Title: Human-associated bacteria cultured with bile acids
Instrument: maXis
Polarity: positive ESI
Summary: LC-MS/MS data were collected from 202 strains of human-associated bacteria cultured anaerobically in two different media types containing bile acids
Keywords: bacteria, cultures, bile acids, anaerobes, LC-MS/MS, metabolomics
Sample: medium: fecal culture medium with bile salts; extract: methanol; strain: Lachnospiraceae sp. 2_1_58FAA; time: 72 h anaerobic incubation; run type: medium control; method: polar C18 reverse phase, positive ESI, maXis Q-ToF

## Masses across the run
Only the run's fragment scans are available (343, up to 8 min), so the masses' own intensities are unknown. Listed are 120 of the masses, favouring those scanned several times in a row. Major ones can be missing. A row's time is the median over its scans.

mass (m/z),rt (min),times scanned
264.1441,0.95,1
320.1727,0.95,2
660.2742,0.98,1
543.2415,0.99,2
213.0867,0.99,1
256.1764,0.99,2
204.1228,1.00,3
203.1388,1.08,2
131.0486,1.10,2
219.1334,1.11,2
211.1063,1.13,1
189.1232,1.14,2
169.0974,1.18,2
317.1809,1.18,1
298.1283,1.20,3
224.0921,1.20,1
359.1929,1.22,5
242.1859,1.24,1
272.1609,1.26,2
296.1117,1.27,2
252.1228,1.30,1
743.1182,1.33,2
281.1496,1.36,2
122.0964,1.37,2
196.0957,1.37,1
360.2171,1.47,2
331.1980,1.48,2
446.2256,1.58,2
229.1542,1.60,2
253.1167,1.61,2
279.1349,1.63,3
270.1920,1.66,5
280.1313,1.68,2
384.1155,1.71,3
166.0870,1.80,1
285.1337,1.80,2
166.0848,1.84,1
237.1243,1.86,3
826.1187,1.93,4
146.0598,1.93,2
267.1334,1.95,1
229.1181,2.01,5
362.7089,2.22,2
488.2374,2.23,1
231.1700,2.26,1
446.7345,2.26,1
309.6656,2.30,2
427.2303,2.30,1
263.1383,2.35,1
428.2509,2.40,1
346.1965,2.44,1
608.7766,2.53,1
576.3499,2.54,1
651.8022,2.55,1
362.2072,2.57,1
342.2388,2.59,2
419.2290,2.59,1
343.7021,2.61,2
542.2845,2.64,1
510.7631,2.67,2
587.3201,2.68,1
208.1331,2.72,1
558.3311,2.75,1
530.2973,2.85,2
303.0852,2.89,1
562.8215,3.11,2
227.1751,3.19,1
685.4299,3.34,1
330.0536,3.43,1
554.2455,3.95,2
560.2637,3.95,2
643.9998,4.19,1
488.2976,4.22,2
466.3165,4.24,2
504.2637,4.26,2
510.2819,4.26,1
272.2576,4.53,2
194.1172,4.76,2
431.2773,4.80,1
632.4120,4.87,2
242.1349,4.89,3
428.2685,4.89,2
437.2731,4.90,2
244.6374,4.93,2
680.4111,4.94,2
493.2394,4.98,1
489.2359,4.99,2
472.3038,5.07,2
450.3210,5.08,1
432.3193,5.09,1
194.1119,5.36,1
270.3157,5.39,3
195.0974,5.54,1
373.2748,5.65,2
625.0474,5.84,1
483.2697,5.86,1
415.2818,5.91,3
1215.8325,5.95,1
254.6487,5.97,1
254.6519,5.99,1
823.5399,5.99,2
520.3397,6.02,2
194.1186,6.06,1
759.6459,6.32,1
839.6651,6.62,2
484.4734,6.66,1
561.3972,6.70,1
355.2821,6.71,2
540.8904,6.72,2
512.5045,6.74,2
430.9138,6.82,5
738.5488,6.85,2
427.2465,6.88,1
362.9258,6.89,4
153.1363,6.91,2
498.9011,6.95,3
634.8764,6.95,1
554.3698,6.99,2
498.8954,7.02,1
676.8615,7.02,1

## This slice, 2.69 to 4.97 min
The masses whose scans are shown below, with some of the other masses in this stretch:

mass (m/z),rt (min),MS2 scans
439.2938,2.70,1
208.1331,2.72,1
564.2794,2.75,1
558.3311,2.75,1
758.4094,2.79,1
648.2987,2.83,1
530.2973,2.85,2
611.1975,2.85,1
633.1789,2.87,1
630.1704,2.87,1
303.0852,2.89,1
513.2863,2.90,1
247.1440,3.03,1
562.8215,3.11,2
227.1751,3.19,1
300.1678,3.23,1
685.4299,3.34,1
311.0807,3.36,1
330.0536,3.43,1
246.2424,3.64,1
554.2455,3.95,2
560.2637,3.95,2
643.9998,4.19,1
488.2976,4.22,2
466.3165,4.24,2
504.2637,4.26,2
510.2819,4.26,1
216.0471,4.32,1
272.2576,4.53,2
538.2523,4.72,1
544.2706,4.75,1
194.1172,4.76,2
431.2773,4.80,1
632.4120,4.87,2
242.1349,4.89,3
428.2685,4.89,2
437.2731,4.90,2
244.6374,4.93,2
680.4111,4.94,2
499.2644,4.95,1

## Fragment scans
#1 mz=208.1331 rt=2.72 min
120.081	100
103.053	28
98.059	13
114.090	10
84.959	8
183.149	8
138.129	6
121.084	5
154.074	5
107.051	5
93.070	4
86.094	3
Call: Composition C12H18NO2+; not identified further. This scan alone may not settle the call.
Annotated peaks:
- m/z 120.081 C8H10N+ (loss of C4H8O2)
- m/z 114.090 C6H12NO+ (loss of C6H6O)
- m/z 98.059 C5H8NO+
- m/z 93.070 C7H9+

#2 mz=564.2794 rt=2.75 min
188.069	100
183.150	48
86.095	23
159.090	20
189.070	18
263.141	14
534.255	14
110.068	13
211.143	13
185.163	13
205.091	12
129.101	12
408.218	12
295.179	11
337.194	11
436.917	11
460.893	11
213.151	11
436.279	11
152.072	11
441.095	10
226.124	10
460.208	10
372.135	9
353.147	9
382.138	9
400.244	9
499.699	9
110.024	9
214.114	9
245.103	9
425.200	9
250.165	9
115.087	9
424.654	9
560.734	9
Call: Fragments with one fitting formula: 115.087 C5H11N2O+, 110.024 C5H4NO2+.

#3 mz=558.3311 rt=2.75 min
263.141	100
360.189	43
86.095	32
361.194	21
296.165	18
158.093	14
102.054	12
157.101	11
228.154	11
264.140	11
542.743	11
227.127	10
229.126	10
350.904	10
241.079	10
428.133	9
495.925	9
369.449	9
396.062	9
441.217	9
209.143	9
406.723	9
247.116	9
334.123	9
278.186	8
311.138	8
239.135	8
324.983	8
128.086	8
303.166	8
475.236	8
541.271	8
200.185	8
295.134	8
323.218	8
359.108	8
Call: Tentatively Cc1cc(CCCC(CC(=O)NO)C(=O)NC(C(=O)NC(C)c2ccccc2)C(C)(C)C)ccc1-c1ccccc1 or a related isomer (C34H43N3O4, [M+H]+).
Annotated peaks:
- m/z 441.217 C28H29N2O3+
- m/z 311.138 C18H19N2O3+
- m/z 296.165 C19H22NO2+
- m/z 295.134 C19H19O3+
- m/z 278.186 C15H24N3O2+
- m/z 264.140 C18H18NO+
- m/z 263.141 C17H17N3+•
- m/z 158.093 C6H12N3O2+
- m/z 157.101 C12H13+
- m/z 102.054 C4H8NO2+
- m/z 86.095 C5H12N+
Chance of each structure for C34H43N3O4 [M+H]+:
- Cc1cc(CCCC(CC(=O)NO)C(=O)NC(C(=O)NC(C)c2ccccc2)C(C)(C)C)ccc1-c1ccccc1: 0.45
- other: 0.55

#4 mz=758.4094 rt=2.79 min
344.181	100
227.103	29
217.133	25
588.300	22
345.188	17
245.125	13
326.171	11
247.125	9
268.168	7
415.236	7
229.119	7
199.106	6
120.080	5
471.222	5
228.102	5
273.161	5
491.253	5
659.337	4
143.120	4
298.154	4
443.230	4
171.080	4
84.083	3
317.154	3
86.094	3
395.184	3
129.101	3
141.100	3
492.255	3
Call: Likely formula C37H55N7O10 ([M+H]+, ion C37H56N7O10+). Likely class: Carboxylic acids and derivatives.
Annotated peaks:
- m/z 659.337 C32H47N6O9+ (loss of C5H9NO)
- m/z 344.181 C15H26N3O6+
- m/z 273.161 C16H21N2O2+
- m/z 268.168 C18H22NO+
- m/z 245.125 C9H17N4O4+
- m/z 228.102 C14H14NO2+
- m/z 217.133 C13H17N2O+
- m/z 120.080 C8H10N+
Chance of each structure for C37H55N7O10 [M+H]+:
- CC(NC(=O)C(N)C(C)C)C(=O)N1CCCC1C(=O)NC(Cc1ccccc1)C(=O)N1CCCC1C(=O)NC(CCC(=O)O)C(=O)NC(C(=O)O)C(C)C (in silico): 0.22
- other: 0.78

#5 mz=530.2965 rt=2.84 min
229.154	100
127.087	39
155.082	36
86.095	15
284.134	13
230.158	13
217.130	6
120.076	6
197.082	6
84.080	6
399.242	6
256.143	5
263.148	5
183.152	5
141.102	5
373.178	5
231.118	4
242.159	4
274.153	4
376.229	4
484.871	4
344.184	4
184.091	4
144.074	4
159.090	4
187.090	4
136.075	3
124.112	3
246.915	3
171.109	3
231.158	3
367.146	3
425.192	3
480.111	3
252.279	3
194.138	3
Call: Likely formula C27H39N5O6 ([M+H]+, ion C27H40N5O6+).
Annotated peaks:
- m/z 376.229 C25H30NO2+
- m/z 284.134 C11H18N5O4+
- m/z 263.148 C12H23O6+
- m/z 256.143 C15H18N3O+
- m/z 231.118 C18H15+
- m/z 229.154 C11H21N2O3+
- m/z 217.130 C8H17N4O3+
- m/z 197.082 C11H9N4+
- m/z 155.082 C7H11N2O2+
- m/z 141.102 C7H13N2O+
- m/z 127.087 C6H11N2O+
- m/z 120.076 C3H10N3O2+
- m/z 84.080 C5H10N+
Chance of each structure for C27H39N5O6 [M+H]+:
- CCC(C)C(NC(=O)C1CCCN1C(=O)C(Cc1ccccc1)NC(=O)C1CCCN1C(=O)CN)C(=O)O: 0.16
- CC(C)CC(NC(=O)C1CCCN1C(=O)C(Cc1ccccc1)NC(=O)C1CCCN1C(=O)CN)C(=O)O: 0.09
- CC=C(NC(=O)C(C)N)C(=O)NC(Cc1ccccc1)C(=O)N1CCCC1C(=O)NC(CC(C)C)C(=O)O (in silico): 0.06
- other: 0.69

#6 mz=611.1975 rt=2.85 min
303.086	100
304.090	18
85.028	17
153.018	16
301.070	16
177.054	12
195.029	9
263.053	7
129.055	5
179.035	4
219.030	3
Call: Tentatively Hesperidin, COc1ccc(C2CC(=O)c3c(O)cc(OC4OC(COC5OC(C)C(O)C(O)C5O)C(O)C(O)C4O)cc3O2)cc1O or a related isomer (C28H34O15, [M+H]+). Likely class: Flavonoids.
Annotated peaks:
- m/z 303.086 C16H15O6+
- m/z 301.070 C16H13O6+
- m/z 195.029 C9H7O5+
- m/z 177.054 C10H9O3+
- m/z 153.018 C7H5O4+
- m/z 129.055 C6H9O3+
- m/z 85.028 C4H5O2+

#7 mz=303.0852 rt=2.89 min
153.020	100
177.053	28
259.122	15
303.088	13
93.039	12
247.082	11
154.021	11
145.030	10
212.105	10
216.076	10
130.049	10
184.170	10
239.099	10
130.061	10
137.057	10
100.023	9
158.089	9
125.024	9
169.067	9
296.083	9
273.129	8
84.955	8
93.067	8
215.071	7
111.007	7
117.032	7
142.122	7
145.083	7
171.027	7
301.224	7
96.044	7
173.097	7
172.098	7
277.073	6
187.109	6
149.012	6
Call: Ion formula probably C16H15O6+.

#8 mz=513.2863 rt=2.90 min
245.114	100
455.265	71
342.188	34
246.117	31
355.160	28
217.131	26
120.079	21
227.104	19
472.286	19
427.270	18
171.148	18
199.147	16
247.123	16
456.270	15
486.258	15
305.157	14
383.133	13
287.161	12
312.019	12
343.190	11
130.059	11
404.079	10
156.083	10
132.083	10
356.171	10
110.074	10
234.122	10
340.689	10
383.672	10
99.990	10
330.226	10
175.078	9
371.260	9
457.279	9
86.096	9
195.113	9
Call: Fragments with one fitting formula: 86.096 C5H12N+.

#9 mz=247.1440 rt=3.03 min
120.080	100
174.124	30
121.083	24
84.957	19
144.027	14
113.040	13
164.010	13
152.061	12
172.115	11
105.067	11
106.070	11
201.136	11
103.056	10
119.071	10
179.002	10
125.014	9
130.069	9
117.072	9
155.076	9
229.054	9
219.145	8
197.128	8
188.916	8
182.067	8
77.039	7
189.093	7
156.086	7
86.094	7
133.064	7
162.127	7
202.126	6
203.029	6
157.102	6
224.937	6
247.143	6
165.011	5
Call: Ion formula probably C14H19N2O2+. Much of the strong signal is not assigned to this ion.

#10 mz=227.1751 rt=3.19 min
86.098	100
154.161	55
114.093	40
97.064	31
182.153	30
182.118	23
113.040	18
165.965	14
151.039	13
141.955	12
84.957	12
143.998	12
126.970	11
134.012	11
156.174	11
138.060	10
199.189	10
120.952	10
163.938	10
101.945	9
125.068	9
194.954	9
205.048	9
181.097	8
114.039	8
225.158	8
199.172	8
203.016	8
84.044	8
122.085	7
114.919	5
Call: Ion formula probably C12H23N2O2+. Much of the strong signal is not assigned to this ion.

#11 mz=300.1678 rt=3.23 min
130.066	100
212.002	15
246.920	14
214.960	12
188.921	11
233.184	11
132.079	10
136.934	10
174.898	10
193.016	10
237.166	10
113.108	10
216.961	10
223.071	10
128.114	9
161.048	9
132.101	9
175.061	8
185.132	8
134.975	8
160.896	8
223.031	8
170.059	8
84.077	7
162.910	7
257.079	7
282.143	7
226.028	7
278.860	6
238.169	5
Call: Fragments with one fitting formula: 130.066 C9H8N+, 113.108 C6H13N2+.

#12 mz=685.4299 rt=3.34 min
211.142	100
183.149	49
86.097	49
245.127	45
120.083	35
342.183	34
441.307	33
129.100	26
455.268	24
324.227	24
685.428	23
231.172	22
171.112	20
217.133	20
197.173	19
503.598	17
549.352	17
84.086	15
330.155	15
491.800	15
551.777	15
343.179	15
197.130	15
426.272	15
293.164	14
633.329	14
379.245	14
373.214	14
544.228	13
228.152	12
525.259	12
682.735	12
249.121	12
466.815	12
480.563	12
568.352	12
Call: Likely formula C36H56N6O7 ([M+H]+, ion C36H57N6O7+).
Annotated peaks:
- m/z 685.428 C36H57N6O7+ precursor
- m/z 525.259 C29H37N2O7+
- m/z 455.268 C25H35N4O4+
- m/z 441.307 C22H41N4O5+
- m/z 426.272 C20H36N5O5+
- m/z 324.227 C17H30N3O3+
- m/z 293.164 C19H21N2O+
- m/z 231.172 C11H23N2O3+
- m/z 228.152 C16H20O+•
- m/z 217.133 C13H17N2O+
- m/z 211.142 C9H17N5O+•
- m/z 183.149 C10H19N2O+
- m/z 86.097 C5H12N+
Chance of each structure for C36H56N6O7 [M+H]+:
- CCC(C)C(NC(=O)C(NC(=O)C1CCCN1C(=O)C(Cc1ccccc1)NC(=O)C1CCCN1)C(C)CC)C(=O)NC(C(=O)O)C(C)C: 0.23
- CCC(C)C(N)C(=O)N1CCCC1C(=O)NC(Cc1ccccc1)C(=O)N1CCCC1C(=O)NC(CC(C)C)C(=O)NC(C(=O)O)C(C)C (in silico): 0.05
- other: 0.72

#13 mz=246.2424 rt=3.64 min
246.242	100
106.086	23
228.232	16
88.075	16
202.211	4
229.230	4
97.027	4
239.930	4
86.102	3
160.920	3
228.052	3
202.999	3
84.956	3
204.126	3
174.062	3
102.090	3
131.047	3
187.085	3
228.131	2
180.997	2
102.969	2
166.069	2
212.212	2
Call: Composition C14H32NO2+; not identified further. This scan alone may not settle the call.
Annotated peaks:
- m/z 246.242 C14H32NO2+ precursor
- m/z 228.232 C14H30NO+ (loss of H2O)
- m/z 106.086 C4H12NO2+
- m/z 88.075 C4H10NO+
Chance of each structure:
- Myristic acid, CCCCCCCCCCCCCC(=O)O as [M+NH4]+: 0.21
- 2-[decyl(2-hydroxyethyl)amino]ethanol, CCCCCCCCCCN(CCO)CCO as [M+H]+: 0.11
- other: 0.68

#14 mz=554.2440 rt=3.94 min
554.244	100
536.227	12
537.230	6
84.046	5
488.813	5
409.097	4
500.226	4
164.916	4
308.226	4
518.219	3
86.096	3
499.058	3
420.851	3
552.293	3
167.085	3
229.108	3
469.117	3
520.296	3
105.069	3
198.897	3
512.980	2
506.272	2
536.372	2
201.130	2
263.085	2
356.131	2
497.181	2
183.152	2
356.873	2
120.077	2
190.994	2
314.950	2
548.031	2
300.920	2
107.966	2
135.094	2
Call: Fragments with one fitting formula: 105.069 C8H9+, 86.096 C5H12N+.

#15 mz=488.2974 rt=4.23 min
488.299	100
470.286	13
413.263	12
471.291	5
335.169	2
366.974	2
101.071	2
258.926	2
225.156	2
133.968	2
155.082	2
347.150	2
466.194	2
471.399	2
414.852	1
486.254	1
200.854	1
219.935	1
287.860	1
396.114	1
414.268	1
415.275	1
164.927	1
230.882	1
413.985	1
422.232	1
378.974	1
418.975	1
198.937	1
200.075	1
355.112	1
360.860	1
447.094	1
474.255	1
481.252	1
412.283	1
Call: Tentatively glycocholic acid, CC(CCC(=O)NCC(=O)O)C1CCC2C3C(O)CC4CC(O)CCC4(C)C3CC(O)C12C or a related isomer (C26H43NO6, [M+Na]+).

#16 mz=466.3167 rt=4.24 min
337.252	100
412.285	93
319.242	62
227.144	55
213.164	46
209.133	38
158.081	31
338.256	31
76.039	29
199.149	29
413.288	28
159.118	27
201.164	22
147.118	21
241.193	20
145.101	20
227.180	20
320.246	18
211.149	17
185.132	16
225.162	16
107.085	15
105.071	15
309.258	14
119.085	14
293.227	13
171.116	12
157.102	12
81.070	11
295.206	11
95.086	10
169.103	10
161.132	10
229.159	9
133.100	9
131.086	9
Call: Appears at about the same time as scan 15, and the two masses fit one molecule, C26H43NO6, as [M+Na]+ there and [M+H]+ here. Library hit: glycocholic acid; C26H43NO6; [M+H]+; CC(CCC(O)=NCC(=O)O)C1CCC2C3C(O)CC4CC(O)CCC4(C)C3CC(O)C12C. Belongs to Steroids and steroid derivatives.
Annotated peaks:
- m/z 412.285 C26H38NO3+ (loss of 3 H2O)
- m/z 337.252 C24H33O+
- m/z 319.242 C24H31+
- m/z 229.159 C16H21O+
- m/z 227.180 C17H23+
- m/z 227.144 C16H19O+
- m/z 225.162 C17H21+
- m/z 213.164 C16H21+
- m/z 211.149 C16H19+
- m/z 209.133 C16H17+
- m/z 201.164 C15H21+
- m/z 199.149 C15H19+
- m/z 185.132 C14H17+
- m/z 171.116 C13H15+
- m/z 161.132 C12H17+
- m/z 158.081 C7H12NO3+ (*C(C)CCC(O)=NCC(=O)O)
- m/z 145.101 C11H13+
- m/z 133.100 C10H13+
- m/z 131.086 C10H11+
- m/z 119.085 C9H11+
- m/z 107.085 C8H11+
- m/z 105.071 C8H9+
- m/z 95.086 C7H11+

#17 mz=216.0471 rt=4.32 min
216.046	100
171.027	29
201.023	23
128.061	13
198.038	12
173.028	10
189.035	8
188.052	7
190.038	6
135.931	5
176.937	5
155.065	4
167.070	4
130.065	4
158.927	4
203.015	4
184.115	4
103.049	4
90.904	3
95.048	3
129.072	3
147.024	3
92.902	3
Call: Mass differences fit H2O to 198.038, CO to 188.052, CH3NO to 171.027. Fragments with one fitting formula: 130.065 C9H8N+.

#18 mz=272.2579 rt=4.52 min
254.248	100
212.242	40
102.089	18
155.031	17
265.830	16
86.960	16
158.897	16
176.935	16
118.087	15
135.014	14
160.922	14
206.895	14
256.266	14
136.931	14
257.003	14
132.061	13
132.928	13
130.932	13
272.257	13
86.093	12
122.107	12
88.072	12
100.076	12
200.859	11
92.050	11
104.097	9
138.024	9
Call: Composition C16H34NO2+; not identified further. Much of the strong signal is not assigned to this ion.

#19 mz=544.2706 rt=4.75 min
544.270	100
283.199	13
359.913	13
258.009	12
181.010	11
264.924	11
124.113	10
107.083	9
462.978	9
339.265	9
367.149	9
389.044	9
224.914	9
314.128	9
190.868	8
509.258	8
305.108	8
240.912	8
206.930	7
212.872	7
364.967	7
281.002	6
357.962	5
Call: Ion formula probably C31H39NNaO6+. This scan alone may not settle the call.

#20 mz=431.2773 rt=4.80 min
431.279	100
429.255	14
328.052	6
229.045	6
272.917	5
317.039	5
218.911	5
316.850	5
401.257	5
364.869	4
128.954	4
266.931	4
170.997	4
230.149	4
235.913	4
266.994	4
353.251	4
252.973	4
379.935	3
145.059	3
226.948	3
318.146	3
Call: Composition C24H40NaO5+; not identified further. This scan alone may not settle the call.

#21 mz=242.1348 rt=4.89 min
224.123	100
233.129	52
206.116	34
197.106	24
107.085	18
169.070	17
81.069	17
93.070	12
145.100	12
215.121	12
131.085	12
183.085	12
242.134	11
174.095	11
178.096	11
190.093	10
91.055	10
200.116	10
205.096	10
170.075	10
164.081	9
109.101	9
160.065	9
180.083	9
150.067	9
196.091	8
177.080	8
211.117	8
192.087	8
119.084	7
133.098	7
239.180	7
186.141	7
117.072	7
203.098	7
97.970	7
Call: Mass differences fit H2O to 224.123.

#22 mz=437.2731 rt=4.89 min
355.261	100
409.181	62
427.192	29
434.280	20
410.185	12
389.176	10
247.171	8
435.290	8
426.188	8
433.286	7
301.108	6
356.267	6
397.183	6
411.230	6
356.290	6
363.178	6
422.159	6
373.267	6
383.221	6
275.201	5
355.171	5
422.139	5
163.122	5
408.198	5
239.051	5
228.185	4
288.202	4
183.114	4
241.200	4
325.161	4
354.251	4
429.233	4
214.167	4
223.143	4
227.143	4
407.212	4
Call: Ion formula probably C25H41O4S+. This scan alone may not settle the call. Much of the strong signal is not assigned to this ion.

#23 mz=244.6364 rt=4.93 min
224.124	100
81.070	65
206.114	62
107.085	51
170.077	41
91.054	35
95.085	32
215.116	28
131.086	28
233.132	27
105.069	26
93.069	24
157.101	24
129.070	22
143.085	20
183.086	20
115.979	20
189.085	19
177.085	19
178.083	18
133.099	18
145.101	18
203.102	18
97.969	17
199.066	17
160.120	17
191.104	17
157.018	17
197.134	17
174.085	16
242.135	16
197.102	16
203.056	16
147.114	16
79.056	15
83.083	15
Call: Not annotated.

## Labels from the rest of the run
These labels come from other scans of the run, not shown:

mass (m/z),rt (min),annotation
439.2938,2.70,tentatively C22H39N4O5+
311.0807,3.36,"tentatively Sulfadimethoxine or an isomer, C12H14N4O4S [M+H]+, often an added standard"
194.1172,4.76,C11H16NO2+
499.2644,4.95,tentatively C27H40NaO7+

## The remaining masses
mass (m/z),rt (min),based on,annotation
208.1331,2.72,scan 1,probably C12H18NO2+
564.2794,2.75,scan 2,not assigned
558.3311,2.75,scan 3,"tentatively Cc1cc(CCCC(CC(=O)NO)C(=O)NC(C(=O)NC(C)c2ccccc2)C(C)(C)C)ccc1-c1ccccc1 or an isomer, C34H43N3O4 [M+H]+"
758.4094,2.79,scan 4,probably C37H55N7O10 [M+H]+
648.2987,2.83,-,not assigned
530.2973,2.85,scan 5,probably C27H39N5O6 [M+H]+
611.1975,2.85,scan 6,"tentatively Hesperidin or an isomer, C28H34O15 [M+H]+"
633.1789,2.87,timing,probably [M+Na]+ of the molecule that gives 611.1975 (tentatively Hesperidin or an isomer)
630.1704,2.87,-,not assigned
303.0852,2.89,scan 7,tentatively C16H15O6+
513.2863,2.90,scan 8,not assigned
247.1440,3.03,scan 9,tentatively C14H19N2O2+ (the spectrum may be mixed)
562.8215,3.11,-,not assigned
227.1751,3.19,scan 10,tentatively C12H23N2O2+ (the spectrum may be mixed)
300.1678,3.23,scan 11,not assigned
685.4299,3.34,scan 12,probably C36H56N6O7 [M+H]+
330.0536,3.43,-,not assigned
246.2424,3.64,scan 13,probably C14H32NO2+
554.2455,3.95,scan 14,not assigned
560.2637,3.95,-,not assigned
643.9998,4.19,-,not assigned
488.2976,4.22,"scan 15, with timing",probably [M+Na]+ of the molecule that gives 466.3165 (putatively glycocholic acid)
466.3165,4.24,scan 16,"putatively glycocholic acid, C26H43NO6 [M+H]+"
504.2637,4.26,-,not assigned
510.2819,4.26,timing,probably [M+2Na-H]+ of the molecule that gives 466.3165 (putatively glycocholic acid)
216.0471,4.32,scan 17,not assigned
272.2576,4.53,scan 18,probably C16H34NO2+ (the spectrum may be mixed)
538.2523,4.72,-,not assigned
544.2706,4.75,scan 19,tentatively C31H39NNaO6+
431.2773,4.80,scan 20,probably C24H40NaO5+
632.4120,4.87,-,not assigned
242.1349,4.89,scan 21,not assigned
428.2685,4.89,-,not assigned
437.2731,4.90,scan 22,tentatively C25H41O4S+ (the spectrum may be mixed)
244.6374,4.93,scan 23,not assigned
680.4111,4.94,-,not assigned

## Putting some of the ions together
- At 2.85 min, 2 masses probably come from one molecule, tentatively Hesperidin or an isomer (C28H34O15): 611.1975 [M+H]+ and 633.1789 [M+Na]+.
- At 4.24 min, 3 masses probably come from one molecule, putatively glycocholic acid (C26H43NO6): 466.3165 [M+H]+, 488.2976 [M+Na]+ and 510.2819 [M+2Na-H]+.